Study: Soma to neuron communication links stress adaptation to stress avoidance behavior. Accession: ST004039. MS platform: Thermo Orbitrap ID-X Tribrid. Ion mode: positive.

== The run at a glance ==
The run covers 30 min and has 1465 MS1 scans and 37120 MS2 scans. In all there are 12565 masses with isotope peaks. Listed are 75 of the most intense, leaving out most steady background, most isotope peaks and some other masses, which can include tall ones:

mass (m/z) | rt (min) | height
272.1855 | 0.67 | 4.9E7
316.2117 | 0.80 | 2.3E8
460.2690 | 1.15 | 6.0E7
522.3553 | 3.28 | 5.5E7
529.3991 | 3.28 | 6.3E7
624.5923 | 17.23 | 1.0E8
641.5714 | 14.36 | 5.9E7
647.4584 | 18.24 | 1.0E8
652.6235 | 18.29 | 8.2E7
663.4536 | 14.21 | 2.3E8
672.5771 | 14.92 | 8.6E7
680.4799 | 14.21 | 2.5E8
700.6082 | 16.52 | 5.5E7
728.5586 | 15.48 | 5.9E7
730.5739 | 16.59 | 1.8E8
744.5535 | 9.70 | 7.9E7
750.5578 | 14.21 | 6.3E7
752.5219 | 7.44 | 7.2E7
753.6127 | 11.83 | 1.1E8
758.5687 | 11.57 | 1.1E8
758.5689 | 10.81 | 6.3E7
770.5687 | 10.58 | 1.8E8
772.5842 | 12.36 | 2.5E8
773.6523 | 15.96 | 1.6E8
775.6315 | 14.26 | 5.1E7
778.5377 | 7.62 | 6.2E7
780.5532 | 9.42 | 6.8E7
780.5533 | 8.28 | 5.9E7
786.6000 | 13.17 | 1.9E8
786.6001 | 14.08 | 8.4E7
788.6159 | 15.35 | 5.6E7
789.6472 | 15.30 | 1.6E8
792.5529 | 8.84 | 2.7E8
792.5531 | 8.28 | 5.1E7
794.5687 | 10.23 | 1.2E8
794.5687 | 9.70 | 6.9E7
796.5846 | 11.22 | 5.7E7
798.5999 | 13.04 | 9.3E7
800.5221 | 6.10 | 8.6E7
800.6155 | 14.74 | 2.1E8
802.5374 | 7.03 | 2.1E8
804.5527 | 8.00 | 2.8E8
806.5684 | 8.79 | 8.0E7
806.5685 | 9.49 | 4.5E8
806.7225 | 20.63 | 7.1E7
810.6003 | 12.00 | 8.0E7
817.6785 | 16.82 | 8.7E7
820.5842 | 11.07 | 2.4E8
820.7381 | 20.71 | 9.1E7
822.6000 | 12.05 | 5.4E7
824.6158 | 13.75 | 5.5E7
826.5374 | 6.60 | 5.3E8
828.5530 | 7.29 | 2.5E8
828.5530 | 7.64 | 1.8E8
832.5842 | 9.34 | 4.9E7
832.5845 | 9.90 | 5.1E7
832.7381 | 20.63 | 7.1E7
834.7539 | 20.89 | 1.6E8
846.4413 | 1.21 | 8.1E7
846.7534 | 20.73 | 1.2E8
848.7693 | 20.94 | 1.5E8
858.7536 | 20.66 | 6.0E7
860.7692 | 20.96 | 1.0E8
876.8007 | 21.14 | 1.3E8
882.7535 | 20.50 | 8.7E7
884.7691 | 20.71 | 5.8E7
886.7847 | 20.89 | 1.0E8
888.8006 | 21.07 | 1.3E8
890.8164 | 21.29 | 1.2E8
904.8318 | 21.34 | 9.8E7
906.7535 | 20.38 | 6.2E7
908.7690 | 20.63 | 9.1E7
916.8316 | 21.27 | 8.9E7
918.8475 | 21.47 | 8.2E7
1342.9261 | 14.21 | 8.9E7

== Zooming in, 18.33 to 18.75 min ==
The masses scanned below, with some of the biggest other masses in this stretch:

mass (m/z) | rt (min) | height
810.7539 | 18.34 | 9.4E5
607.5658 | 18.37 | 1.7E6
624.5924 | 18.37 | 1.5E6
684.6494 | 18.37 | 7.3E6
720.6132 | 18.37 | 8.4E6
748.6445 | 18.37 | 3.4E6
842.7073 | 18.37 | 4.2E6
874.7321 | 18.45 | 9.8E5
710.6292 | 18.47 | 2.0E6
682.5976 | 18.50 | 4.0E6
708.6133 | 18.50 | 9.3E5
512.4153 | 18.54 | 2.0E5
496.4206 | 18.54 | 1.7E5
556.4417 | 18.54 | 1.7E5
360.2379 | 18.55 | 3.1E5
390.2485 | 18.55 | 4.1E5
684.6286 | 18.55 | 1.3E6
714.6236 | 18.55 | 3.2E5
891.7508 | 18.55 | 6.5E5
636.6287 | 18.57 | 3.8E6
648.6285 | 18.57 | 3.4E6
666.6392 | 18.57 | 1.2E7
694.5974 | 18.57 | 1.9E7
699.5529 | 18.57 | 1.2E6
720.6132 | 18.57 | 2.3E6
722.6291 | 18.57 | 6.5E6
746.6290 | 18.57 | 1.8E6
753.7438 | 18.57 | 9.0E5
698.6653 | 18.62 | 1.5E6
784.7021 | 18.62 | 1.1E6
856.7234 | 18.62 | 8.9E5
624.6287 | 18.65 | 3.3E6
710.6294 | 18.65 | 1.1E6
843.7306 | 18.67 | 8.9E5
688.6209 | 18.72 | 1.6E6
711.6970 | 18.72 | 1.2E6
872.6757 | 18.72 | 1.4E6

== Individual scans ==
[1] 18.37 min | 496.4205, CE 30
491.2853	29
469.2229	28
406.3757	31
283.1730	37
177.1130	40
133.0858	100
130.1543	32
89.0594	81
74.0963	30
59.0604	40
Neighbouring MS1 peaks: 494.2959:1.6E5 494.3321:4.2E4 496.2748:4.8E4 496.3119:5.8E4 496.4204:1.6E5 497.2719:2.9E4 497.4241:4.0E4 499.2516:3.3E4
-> Tentative composition C26H58NO7+. This scan alone may not settle the call.

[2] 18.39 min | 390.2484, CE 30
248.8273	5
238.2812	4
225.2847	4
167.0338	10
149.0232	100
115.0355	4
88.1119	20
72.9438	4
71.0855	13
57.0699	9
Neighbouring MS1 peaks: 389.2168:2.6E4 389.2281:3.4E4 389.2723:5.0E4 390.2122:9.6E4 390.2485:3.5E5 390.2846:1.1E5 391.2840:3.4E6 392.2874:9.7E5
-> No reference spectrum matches. Formula: undetermined. By mass alone: 88.1119 C5H14N+, 71.0855 C5H11+, 57.0699 C4H9+.

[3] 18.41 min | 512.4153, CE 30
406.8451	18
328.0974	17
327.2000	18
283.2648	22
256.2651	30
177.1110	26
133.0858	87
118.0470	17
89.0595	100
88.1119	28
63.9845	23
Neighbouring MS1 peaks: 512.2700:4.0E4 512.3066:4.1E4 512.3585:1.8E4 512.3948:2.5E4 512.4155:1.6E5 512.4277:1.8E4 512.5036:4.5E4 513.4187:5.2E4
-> Composition C26H58NO8+; not identified further. Estimated probability 0.99.
Fragment ions:
  89.0595: C4H9O2+
  133.0858: C6H13O3+
  177.1110: C8H17O4+
  327.2000: C14H31O8+

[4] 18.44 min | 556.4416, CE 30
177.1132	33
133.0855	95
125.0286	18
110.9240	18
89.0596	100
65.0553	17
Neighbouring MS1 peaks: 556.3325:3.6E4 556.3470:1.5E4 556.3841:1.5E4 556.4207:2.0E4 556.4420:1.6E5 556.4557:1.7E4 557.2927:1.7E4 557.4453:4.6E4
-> Tentatively Octaethylene glycol monododecyl ether, CCCCCCCCCCCCOCCOCCOCCOCCOCCOCCOCCOCCO or a related isomer (C28H58O9, [M+NH4]+). Estimated probability 0.52.
Fragment ions:
  89.0596: C4H9O2+
  133.0855: C6H13O3+
Chance of each structure for C28H58O9 [M+NH4]+:
  Octaethylene glycol monododecyl ether, CCCCCCCCCCCCOCCOCCOCCOCCOCCOCCOCCOCCO, p=0.44
  other, p=0.56

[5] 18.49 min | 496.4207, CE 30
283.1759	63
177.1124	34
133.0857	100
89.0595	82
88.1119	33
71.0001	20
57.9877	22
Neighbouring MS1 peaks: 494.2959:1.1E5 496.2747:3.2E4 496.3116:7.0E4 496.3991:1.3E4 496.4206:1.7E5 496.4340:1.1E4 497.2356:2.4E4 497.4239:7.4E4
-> Composition C26H58NO7+; not identified further. Estimated probability 0.92.

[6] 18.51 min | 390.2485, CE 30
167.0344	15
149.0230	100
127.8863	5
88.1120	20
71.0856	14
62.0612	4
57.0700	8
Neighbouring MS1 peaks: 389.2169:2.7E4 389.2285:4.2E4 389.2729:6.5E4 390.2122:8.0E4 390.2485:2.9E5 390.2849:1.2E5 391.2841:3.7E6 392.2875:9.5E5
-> Tentative composition C19H36NO7+. This ion alone may not settle the call. Estimated probability 0.79.
Fragment ions:
  57.0700: C4H9+
  71.0856: C5H11+
  88.1120: C5H14N+
  149.0230: C8H5O3+
  167.0344: C8H7O4+

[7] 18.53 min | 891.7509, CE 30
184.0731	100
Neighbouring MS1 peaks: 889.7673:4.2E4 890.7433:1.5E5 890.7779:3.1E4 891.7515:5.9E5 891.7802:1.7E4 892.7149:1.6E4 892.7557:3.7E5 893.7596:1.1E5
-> Tentatively the lipid PC 42:0 (C50H100NO8P, [M+NH4]+). Estimated probability 0.65.
Fragment ions:
  184.0731: C5H15NO4P+

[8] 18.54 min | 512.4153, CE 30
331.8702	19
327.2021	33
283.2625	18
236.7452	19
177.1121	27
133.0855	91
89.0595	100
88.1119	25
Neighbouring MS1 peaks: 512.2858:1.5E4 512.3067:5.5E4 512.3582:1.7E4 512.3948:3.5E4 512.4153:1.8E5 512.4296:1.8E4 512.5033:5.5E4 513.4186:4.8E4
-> Composition C26H58NO8+; not identified further. Estimated probability 0.99.
Fragment ions:
  89.0595: C4H9O2+
  133.0855: C6H13O3+
  177.1121: C8H17O4+

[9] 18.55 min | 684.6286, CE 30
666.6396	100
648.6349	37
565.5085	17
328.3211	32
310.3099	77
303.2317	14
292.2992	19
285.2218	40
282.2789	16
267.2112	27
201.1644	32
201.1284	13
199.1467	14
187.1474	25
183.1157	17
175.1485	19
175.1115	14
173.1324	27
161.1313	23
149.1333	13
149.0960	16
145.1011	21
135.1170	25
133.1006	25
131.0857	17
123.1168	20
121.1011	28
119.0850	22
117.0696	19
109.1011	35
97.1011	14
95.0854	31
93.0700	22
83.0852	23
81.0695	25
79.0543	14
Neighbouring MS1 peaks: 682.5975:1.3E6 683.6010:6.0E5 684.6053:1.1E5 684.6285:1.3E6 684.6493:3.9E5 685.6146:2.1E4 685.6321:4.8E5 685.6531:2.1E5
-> Tentative composition C45H82NO3+. The call may need more than this one scan. Estimated probability 0.73.
Fragment ions:
  79.0543: C6H7+
  81.0695: C6H9+
  83.0852: C6H11+
  93.0700: C7H9+
  95.0854: C7H11+
  97.1011: C7H13+
  109.1011: C8H13+
  117.0696: C9H9+
  119.0850: C9H11+
  121.1011: C9H13+
  123.1168: C9H15+
  131.0857: C10H11+
  133.1006: C10H13+
  135.1170: C10H15+
  145.1011: C11H13+
  149.0960: C10H13O+
  161.1313: C12H17+
  173.1324: C13H17+
  175.1115: C12H15O+
  175.1485: C13H19+
  183.1157: C14H15+
  187.1474: C14H19+
  282.2789: C18H36NO+
  292.2992: C20H38N+
  303.2317: C20H31O2+
  310.3099: C20H40NO+
  328.3211: C20H42NO2+

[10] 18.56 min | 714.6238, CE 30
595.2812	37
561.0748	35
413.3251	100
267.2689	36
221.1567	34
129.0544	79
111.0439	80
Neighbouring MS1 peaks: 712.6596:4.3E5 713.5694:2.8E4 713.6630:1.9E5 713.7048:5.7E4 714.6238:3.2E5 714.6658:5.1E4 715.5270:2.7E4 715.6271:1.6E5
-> Tentative composition C42H84NO7+. Estimated probability 0.83.
Fragment ions:
  111.0439: C6H7O2+
  129.0544: C6H9O3+
  413.3251: C24H45O5+
Chance of each structure for C42H80O7 [M+NH4]+:
  CCCCCCCCCCCCCCCCCC(=O)OC(CO)C1OCC(O)C1OC(=O)CCCCCCCCCCCCCCCCC, p=0.13
  other, p=0.87

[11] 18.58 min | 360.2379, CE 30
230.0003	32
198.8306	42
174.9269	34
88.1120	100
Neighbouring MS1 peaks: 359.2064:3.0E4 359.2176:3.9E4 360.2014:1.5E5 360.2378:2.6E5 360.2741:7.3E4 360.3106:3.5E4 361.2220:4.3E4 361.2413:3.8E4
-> Tentative composition C18H34NO6+. Some main peaks are unassigned, so the spectrum may be mixed.

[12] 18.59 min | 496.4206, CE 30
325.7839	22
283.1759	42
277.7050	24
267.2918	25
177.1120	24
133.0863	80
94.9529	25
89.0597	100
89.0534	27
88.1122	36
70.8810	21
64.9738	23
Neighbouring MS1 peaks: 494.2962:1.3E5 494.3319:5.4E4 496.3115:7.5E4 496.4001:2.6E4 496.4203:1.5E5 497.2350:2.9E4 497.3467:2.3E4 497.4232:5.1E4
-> Tentative composition C26H58NO7+. Estimated probability 0.68.

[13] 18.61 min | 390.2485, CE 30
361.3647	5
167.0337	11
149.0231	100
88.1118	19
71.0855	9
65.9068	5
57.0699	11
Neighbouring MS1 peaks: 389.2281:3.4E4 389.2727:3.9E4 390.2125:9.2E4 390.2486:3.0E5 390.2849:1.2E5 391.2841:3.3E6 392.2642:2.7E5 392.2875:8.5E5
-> Tentative composition C19H36NO7+. This ion alone may not settle the call. Estimated probability 0.73.
Fragment ions:
  57.0699: C4H9+
  71.0855: C5H11+
  88.1118: C5H14N+
  149.0231: C8H5O3+
  167.0337: C8H7O4+

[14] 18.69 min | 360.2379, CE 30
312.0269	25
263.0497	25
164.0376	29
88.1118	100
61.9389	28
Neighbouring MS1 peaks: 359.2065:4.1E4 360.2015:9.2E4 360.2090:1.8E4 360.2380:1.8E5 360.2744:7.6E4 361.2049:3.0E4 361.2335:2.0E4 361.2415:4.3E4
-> Tentative composition C18H34NO6+. This scan alone may not settle the call. Some main peaks are unassigned, so the spectrum may be mixed. The spectrum may be mixed.

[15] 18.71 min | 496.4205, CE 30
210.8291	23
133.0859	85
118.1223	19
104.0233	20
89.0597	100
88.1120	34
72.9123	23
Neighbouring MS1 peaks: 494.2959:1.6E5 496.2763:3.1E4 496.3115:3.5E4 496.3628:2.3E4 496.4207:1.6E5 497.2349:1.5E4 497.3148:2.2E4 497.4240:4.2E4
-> Tentative composition C26H58NO7+. Estimated probability 0.68.

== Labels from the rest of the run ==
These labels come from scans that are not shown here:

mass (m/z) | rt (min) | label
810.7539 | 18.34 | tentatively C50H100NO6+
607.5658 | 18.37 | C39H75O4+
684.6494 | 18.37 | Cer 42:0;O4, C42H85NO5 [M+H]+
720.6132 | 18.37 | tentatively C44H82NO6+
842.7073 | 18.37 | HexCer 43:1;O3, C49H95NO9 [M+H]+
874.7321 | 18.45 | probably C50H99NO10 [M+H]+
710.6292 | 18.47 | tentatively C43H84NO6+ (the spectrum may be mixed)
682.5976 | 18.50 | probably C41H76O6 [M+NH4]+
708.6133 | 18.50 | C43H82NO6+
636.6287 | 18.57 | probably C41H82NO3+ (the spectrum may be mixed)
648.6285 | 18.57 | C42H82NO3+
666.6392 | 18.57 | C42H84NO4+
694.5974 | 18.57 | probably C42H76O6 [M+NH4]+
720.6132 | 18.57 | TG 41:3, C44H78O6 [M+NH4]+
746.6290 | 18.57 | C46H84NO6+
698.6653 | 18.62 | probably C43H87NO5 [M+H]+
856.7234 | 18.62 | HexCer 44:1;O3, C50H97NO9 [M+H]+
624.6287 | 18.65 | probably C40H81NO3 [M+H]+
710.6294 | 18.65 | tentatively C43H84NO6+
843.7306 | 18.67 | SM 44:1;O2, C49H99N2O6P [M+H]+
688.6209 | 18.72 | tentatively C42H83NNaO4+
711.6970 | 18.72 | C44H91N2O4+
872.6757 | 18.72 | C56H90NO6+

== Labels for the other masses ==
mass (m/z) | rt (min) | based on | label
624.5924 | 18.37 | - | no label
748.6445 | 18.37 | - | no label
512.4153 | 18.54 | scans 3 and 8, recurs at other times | C26H58NO8+ (perhaps background, or a peak's tail)
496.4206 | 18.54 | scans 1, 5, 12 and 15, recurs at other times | tentatively C26H58NO7+ (perhaps background, or a peak's tail)
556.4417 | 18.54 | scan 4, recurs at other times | tentatively Octaethylene glycol monododecyl ether or an isomer, C28H58O9 [M+NH4]+, usually a lab contaminant (perhaps background, or a peak's tail)
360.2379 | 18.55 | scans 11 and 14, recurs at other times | tentatively C18H34NO6+ (the spectrum may be mixed) (perhaps background, or a peak's tail)
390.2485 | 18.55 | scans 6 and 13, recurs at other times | tentatively C19H36NO7+ (perhaps background, or a peak's tail)
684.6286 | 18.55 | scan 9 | tentatively C45H82NO3+
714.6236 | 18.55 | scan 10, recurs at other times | tentatively C42H84NO7+ (perhaps background, or a peak's tail)
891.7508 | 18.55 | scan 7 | tentatively PC 42:0, C50H100NO8P [M+NH4]+
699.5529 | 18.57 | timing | probably [M+Na]+ of the molecule that gives 694.5974 (C42H76O6)
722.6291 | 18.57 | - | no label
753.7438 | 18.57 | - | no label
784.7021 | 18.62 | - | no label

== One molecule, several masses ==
- At 18.57 min, 2 masses probably come from one molecule, C42H76O6: 694.5974 [M+NH4]+ and 699.5529 [M+Na]+.